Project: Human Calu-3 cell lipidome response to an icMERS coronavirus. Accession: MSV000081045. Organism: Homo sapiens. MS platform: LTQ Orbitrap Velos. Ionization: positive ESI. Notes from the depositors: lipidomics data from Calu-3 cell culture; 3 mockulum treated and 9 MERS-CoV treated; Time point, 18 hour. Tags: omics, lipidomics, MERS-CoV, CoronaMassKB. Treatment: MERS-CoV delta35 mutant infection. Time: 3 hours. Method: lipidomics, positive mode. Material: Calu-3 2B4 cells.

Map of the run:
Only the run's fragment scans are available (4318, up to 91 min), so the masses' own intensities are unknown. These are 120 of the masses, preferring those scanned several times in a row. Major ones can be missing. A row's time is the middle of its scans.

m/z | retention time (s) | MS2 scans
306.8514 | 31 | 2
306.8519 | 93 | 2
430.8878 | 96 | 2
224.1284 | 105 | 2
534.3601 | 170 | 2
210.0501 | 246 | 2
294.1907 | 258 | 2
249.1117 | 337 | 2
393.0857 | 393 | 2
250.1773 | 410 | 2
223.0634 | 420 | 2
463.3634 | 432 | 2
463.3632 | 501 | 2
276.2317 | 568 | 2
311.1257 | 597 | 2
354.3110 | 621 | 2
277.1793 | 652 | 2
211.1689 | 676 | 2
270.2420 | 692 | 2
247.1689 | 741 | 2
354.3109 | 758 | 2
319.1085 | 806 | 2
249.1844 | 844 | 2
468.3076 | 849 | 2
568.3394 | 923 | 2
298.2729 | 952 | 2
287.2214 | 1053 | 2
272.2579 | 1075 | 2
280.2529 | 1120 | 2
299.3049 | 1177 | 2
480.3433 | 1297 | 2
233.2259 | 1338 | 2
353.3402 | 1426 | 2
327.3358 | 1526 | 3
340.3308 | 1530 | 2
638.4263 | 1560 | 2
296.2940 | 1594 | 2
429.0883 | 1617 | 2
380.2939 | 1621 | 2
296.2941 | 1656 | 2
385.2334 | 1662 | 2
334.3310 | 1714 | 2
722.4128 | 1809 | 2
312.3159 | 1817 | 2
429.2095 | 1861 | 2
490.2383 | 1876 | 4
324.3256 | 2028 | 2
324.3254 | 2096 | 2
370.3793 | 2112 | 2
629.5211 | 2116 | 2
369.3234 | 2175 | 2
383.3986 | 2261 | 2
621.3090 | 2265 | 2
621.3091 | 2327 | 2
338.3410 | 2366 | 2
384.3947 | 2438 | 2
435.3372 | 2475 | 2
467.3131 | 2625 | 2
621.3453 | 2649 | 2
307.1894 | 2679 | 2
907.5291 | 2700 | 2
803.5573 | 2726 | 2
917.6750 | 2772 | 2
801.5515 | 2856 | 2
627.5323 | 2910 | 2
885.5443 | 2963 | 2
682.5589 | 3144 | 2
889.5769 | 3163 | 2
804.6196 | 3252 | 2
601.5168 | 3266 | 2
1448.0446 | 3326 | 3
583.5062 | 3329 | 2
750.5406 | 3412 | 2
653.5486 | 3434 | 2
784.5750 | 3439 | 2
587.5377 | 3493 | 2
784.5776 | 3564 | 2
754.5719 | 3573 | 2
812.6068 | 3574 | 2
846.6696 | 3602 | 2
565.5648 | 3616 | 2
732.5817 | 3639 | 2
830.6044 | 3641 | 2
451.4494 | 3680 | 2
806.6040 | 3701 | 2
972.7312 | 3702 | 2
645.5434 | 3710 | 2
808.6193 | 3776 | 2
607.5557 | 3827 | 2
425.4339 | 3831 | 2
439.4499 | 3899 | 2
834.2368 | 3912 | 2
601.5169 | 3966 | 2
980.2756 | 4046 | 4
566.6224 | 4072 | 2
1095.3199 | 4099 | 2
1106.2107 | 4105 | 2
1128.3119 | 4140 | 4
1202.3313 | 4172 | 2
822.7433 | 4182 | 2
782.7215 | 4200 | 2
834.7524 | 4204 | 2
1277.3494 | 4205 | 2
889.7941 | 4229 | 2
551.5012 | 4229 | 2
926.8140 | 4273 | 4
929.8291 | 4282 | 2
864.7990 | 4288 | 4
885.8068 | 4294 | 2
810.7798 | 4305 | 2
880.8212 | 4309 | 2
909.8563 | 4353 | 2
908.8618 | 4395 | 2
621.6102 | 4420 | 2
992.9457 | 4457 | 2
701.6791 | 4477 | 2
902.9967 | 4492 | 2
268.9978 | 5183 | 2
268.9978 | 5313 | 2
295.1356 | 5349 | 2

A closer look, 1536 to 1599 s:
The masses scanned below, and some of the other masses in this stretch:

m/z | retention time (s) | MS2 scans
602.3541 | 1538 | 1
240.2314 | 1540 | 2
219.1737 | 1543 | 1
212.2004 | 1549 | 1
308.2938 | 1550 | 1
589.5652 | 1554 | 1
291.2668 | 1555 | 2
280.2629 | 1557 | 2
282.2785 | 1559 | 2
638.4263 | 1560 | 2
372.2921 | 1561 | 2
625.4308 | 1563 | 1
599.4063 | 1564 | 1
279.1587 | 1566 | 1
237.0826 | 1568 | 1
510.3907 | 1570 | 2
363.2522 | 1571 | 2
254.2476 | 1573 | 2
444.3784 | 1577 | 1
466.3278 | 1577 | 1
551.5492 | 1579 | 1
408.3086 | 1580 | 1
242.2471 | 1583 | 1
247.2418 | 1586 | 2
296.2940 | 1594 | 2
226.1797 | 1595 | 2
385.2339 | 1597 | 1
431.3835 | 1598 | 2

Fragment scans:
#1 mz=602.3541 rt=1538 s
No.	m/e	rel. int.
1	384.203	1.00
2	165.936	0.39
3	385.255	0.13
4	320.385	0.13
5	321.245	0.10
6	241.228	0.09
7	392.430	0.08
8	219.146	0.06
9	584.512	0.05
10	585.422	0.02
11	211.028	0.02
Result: Likely Cn1c(=O)n(Cc2cc(C(C)(C)C)c(O)c(C(C)(C)C)c2)c(=O)n(Cc2cc(C(C)(C)C)c(O)c(C(C)(C)C)c2)c1=O (C34H49N3O5, [M+Na]+). Estimated probability 0.72. Class: Benzene and substituted derivatives. This scan alone may not settle the call.
Ranked candidates for C34H49N3O5 [M+Na]+: 0.72 Cn1c(=O)n(Cc2cc(C(C)(C)C)c(O)c(C(C)(C)C)c2)c(=O)n(Cc2cc(C(C)(C)C)c(O)c(C(C)(C)C)c2)c1=O; 0.28 something else
Fragment ions: m/z 219.146 C11H20N2NaO+; m/z 241.228 C14H29N2O+; m/z 321.245 C23H31N+•; m/z 384.203 C23H27N3NaO+

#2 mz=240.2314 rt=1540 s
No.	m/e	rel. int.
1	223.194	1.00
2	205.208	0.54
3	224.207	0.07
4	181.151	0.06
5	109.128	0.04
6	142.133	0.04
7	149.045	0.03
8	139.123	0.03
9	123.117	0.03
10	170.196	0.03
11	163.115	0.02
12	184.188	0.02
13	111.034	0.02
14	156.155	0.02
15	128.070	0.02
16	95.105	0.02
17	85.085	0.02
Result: Ion formula probably C15H30NO+.

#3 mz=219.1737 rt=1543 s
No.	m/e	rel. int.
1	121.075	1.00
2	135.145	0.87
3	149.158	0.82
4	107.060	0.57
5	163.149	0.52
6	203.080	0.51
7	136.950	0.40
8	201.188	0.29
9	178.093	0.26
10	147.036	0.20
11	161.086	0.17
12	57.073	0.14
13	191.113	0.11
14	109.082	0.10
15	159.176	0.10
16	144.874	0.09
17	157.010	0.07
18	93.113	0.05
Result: Ion formula probably C15H23O+. This scan alone may not settle the call.

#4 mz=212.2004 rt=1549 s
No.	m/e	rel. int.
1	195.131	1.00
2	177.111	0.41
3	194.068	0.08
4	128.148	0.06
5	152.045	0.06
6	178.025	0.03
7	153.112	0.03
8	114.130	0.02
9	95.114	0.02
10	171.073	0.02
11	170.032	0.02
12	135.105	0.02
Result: Ion formula probably C13H26NO+. Much of the strong signal is not assigned to this ion.

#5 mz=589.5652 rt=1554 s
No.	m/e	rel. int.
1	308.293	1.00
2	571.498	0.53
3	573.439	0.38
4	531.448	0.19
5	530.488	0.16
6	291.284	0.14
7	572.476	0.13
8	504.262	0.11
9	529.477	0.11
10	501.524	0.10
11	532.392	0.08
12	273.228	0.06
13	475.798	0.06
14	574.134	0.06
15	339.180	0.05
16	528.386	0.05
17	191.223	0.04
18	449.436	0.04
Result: Ion formula probably C38H73N2O2+.

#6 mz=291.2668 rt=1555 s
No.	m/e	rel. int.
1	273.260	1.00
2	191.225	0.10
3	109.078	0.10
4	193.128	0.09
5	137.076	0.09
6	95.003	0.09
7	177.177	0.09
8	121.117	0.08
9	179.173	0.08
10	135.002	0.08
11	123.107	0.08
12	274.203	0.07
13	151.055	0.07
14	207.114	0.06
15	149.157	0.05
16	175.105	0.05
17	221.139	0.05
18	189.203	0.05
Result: Ion formula probably C20H35O+. This scan alone may not settle the call.

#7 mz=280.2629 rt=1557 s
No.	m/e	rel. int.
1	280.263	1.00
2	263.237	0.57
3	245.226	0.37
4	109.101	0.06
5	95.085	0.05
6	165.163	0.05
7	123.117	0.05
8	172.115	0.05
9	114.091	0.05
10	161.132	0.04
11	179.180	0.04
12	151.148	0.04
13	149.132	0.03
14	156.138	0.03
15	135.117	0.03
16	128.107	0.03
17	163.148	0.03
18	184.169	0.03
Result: Composition C18H34NO+; not identified further. Estimated probability 1.00. Class: Fatty Acyls.
Fragment ions: m/z 95.085 C7H11+; m/z 109.101 C8H13+; m/z 114.091 C6H12NO+; m/z 123.117 C9H15+; m/z 128.107 C7H14NO+; m/z 135.117 C10H15+; m/z 149.132 C11H17+; m/z 151.148 C11H19+; m/z 156.138 C9H18NO+; m/z 163.148 C12H19+; m/z 165.163 C12H21+; m/z 179.180 C13H23+; m/z 184.169 C11H22NO+ (C7H12 lost); m/z 245.226 C18H29+ (H2O + NH3 lost); m/z 263.237 C18H31O+ (NH3 lost); m/z 280.263 C18H34NO+ (precursor)

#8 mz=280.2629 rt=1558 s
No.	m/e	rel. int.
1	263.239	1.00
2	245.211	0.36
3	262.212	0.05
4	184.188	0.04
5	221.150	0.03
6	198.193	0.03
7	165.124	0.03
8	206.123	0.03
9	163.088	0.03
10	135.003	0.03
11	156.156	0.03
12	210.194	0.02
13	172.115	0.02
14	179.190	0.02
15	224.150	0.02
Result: Ion formula probably C18H34NO+.

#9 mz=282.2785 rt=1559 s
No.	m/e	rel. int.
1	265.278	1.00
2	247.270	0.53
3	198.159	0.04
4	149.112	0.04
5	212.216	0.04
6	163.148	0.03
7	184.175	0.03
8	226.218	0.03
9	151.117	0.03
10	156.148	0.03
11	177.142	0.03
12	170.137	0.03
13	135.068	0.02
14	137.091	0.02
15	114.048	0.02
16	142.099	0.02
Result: Composition C18H36NO+; not identified further. This scan alone may not settle the call.

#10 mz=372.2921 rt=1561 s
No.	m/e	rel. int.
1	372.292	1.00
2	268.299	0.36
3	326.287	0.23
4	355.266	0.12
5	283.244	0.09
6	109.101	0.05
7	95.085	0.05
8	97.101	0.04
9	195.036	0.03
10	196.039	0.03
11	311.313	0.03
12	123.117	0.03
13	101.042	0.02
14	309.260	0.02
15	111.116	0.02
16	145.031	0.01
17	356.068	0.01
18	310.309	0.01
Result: Ion C21H42NO2S+, likely [M+H]+ of C21H41NO2S; structure open. Estimated probability 0.98. Class: Carboxylic acids and derivatives.
Ranked candidates for C21H41NO2S [M+H]+: 0.22 CCCCCCCCCCCCCCCCCC1NC(C(=O)O)CS1 (in silico); 0.78 something else
Fragment ions: m/z 95.085 C7H11+; m/z 97.101 C7H13+; m/z 101.042 C5H9S+; m/z 109.101 C8H13+; m/z 111.116 C8H15+; m/z 123.117 C9H15+; m/z 145.031 C6H9O2S+; m/z 268.299 C18H38N+; m/z 283.244 C18H35S+ (C3H7NO2 lost); m/z 309.260 C20H37S+ (CH5NO2 lost); m/z 326.287 C20H40NS+ (CH2O2 lost); m/z 355.266 C21H39O2S+ (NH3 lost); m/z 372.292 C21H42NO2S+ (precursor)

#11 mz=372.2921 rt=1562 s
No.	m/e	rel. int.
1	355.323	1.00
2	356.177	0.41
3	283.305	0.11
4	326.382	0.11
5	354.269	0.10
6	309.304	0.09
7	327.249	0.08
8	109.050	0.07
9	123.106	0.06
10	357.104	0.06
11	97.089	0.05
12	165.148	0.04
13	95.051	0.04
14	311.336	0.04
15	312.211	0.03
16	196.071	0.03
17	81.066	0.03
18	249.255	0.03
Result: Composition C21H42NO2S+; not identified further. This scan alone may not settle the call. Much of the strong signal is not assigned to this ion.

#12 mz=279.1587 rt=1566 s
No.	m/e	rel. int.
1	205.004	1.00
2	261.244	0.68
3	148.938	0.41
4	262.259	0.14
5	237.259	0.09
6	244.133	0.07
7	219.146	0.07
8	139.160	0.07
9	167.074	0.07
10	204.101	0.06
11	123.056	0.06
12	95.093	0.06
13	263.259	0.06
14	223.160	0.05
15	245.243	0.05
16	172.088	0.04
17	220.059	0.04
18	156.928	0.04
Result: Composition C16H23O4+; not identified further. This scan alone may not settle the call. Much of the strong signal is not assigned to this ion.

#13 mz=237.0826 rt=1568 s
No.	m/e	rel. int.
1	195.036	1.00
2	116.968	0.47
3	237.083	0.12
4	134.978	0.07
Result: Reads as inorganic or metal-containing ion. Estimated probability 0.93.

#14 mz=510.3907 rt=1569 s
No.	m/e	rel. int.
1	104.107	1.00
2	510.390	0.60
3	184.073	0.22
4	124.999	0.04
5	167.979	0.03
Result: [M+H]+ of LPC O-18:0, C26H56NO6P; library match, given at the level the spectrum supports. (ether lysophosphatidylcholine).
Fragment ions: m/z 104.107 C5H14NO+; m/z 124.999 C2H6O4P+; m/z 184.073 C5H15NO4P+; m/z 510.390 C26H57NO6P+ (precursor)

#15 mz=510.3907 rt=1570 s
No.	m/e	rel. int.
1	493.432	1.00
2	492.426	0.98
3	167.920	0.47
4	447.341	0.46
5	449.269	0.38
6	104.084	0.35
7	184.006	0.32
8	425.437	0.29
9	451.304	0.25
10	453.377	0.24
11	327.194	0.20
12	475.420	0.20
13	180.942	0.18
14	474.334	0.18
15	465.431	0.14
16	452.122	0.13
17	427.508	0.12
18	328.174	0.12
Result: Ion formula probably C26H57NO6P+.

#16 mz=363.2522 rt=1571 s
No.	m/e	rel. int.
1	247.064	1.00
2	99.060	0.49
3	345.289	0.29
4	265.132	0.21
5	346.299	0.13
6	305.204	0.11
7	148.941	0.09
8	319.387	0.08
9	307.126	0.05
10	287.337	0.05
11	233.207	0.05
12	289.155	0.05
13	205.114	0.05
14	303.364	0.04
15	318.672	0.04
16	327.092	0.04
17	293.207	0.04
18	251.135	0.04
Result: Ion formula probably C22H35O4+. Much of the strong signal is not assigned to this ion.

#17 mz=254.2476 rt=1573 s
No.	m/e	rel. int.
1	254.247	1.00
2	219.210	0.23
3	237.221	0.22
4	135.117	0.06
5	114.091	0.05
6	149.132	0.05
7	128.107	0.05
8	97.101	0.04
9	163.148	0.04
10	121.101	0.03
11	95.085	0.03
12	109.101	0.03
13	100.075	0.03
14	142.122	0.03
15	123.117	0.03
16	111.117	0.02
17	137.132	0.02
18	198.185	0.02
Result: Ion C16H32NO+, likely [M+H]+ of C16H31NO; structure open. Estimated probability 0.91. Class: Fatty Acyls.
Fragment ions: m/z 95.085 C7H11+; m/z 97.101 C7H13+; m/z 100.075 C5H10NO+; m/z 109.101 C8H13+; m/z 111.117 C8H15+; m/z 114.091 C6H12NO+; m/z 121.101 C9H13+; m/z 123.117 C9H15+; m/z 128.107 C7H14NO+; m/z 135.117 C10H15+; m/z 137.132 C10H17+; m/z 142.122 C8H16NO+; m/z 198.185 C12H24NO+ (C4H8 lost); m/z 219.210 C16H27+ (H2O + NH3 lost); m/z 237.221 C16H29O+ (NH3 lost); m/z 254.247 C16H32NO+ (precursor)

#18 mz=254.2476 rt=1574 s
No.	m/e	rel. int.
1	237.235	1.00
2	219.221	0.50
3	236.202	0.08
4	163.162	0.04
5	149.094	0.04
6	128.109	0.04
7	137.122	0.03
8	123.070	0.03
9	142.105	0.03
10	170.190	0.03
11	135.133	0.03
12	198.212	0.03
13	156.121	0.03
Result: Composition C16H32NO+; not identified further. This scan alone may not settle the call. Much of the strong signal is not assigned to this ion.

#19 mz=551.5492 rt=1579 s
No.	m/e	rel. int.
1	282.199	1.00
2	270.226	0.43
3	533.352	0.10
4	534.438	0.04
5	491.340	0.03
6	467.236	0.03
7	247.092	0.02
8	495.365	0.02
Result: Composition C35H71N2O2+; not identified further. This scan alone may not settle the call.

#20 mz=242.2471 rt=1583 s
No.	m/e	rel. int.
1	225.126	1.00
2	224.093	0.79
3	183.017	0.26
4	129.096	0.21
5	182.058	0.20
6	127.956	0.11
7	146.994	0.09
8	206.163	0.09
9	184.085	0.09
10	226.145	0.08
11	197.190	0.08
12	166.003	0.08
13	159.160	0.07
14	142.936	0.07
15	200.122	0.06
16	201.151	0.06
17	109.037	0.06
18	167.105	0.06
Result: Ion formula probably C15H32NO+. This scan alone may not settle the call.

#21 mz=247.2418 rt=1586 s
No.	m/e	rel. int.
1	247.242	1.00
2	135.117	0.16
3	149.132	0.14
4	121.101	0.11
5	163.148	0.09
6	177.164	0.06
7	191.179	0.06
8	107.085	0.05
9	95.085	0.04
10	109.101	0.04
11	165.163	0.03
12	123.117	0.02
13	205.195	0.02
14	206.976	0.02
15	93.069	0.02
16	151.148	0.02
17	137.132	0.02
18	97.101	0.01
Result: Composition C18H31+; not identified further. Estimated probability 1.00.
Fragment ions: m/z 93.069 C7H9+; m/z 95.085 C7H11+; m/z 97.101 C7H13+; m/z 107.085 C8H11+; m/z 109.101 C8H13+; m/z 121.101 C9H13+; m/z 123.117 C9H15+; m/z 135.117 C10H15+; m/z 137.132 C10H17+; m/z 149.132 C11H17+ (C7H14 lost); m/z 151.148 C11H19+ (C7H12 lost); m/z 163.148 C12H19+ (C6H12 lost); m/z 165.163 C12H21+ (C6H10 lost); m/z 177.164 C13H21+ (C5H10 lost); m/z 191.179 C14H23+ (C4H8 lost); m/z 205.195 C15H25+ (C3H6 lost); m/z 247.242 C18H31+ (precursor)

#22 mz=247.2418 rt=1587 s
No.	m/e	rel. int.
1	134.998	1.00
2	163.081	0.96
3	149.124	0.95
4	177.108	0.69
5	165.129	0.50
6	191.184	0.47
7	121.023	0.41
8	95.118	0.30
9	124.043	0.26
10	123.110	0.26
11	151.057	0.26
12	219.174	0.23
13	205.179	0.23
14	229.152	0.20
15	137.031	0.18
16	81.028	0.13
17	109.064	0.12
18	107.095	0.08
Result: Composition C18H31+; not identified further. This scan alone may not settle the call. Much of the strong signal is not assigned to this ion.

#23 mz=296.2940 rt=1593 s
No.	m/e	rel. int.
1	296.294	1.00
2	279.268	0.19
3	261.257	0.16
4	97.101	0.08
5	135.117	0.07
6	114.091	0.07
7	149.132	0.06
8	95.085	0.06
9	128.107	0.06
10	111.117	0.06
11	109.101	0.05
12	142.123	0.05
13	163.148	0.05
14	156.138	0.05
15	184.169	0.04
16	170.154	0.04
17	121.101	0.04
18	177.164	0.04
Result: Tentatively the lipid FA 19:1 amide (C19H37NO, [M+H]+). Estimated probability 0.69.
Fragment ions: m/z 95.085 C7H11+; m/z 97.101 C7H13+; m/z 109.101 C8H13+; m/z 111.117 C8H15+; m/z 114.091 C6H12NO+; m/z 121.101 C9H13+; m/z 128.107 C7H14NO+; m/z 135.117 C10H15+; m/z 142.123 C8H16NO+; m/z 149.132 C11H17+; m/z 156.138 C9H18NO+; m/z 170.154 C10H20NO+; m/z 184.169 C11H22NO+; m/z 261.257 C19H33+ (H2O + NH3 lost); m/z 279.268 C19H35O+ (NH3 lost); m/z 296.294 C19H38NO+ (precursor)

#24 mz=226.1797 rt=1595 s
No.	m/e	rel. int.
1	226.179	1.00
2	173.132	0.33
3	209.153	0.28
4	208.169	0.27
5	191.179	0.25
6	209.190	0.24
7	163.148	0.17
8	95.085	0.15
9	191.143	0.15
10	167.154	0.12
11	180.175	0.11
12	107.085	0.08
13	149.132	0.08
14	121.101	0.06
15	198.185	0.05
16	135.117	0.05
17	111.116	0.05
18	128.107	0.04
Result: Composition C13H24NO2+; not identified further. Estimated probability 0.99.
Fragment ions: m/z 95.085 C7H11+; m/z 107.085 C8H11+; m/z 111.116 C8H15+; m/z 121.101 C9H13+; m/z 128.107 C7H14NO+ (C6H10O lost); m/z 135.117 C10H15+ (C3H9NO2 lost); m/z 149.132 C11H17+ (C2H7NO2 lost); m/z 163.148 C12H19+ (CH5NO2 lost); m/z 173.132 C13H17+ (2 H2O + NH3 lost); m/z 180.175 C12H22N+ (CH2O2 lost); m/z 191.143 C13H19O+ (H2O + NH3 lost); m/z 198.185 C12H24NO+ (CO lost); m/z 208.169 C13H22NO+ (H2O lost); m/z 209.153 C13H21O2+ (NH3 lost); m/z 226.179 C13H24NO2+ (precursor)

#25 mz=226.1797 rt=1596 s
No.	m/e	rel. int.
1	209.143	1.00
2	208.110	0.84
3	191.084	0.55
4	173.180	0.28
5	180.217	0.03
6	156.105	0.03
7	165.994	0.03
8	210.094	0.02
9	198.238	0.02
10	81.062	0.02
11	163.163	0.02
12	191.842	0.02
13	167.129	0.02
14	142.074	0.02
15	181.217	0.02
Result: Composition C13H24NO2+; not identified further. This scan alone may not settle the call. Much of the strong signal is not assigned to this ion.

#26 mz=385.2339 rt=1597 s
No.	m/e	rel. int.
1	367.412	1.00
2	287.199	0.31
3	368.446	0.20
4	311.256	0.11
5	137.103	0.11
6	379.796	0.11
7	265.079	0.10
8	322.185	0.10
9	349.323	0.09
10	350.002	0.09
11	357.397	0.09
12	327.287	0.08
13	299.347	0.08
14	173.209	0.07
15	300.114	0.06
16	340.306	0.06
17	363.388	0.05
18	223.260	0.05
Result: Composition C22H34NaO4+; not identified further. This scan alone may not settle the call.

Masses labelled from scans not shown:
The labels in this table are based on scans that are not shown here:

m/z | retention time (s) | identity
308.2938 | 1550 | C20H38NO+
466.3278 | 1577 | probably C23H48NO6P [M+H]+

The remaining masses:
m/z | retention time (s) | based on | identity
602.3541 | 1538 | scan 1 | likely Cn1c(=O)n(Cc2cc(C(C)(C)C)c(O)c(C(C)(C)C)c2)c(=O)n(Cc2cc(C(C)(C)C)c(O)c(C(C)(C)C)c2)c1=O, C34H49N3O5 [M+Na]+, usually a lab contaminant
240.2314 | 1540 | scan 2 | tentatively C15H30NO+
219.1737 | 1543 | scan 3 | tentatively C15H23O+
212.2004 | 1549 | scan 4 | tentatively C13H26NO+ (the spectrum may be mixed)
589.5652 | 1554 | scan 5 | tentatively C38H73N2O2+
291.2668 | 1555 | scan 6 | tentatively C20H35O+
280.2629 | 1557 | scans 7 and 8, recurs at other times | C18H34NO+ (perhaps background, or a peak's tail)
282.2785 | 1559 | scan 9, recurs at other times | probably C18H36NO+ (perhaps background, or a peak's tail)
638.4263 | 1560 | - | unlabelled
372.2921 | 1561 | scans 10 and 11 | probably C21H41NO2S [M+H]+
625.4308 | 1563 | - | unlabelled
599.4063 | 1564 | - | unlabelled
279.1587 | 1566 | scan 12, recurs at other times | probably C16H23O4+ (the spectrum may be mixed) (perhaps background, or a peak's tail)
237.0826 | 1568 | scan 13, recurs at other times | probably an inorganic or metal-containing ion (perhaps background, or a peak's tail)
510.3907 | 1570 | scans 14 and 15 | putatively LPC O-18:0, C26H56NO6P [M+H]+
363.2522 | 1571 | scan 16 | tentatively C22H35O4+ (the spectrum may be mixed)
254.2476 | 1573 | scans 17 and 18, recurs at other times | probably C16H31NO [M+H]+ (perhaps background, or a peak's tail)
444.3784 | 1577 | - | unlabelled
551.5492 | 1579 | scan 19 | probably C35H71N2O2+
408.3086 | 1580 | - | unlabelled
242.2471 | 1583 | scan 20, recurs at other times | tentatively C15H32NO+ (perhaps background, or a peak's tail)
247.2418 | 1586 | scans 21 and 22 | C18H31+
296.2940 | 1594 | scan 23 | tentatively FA 19:1 amide, C19H37NO [M+H]+, usually a lab contaminant
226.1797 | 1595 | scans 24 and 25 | C13H24NO2+
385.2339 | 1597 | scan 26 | probably C22H34NaO4+
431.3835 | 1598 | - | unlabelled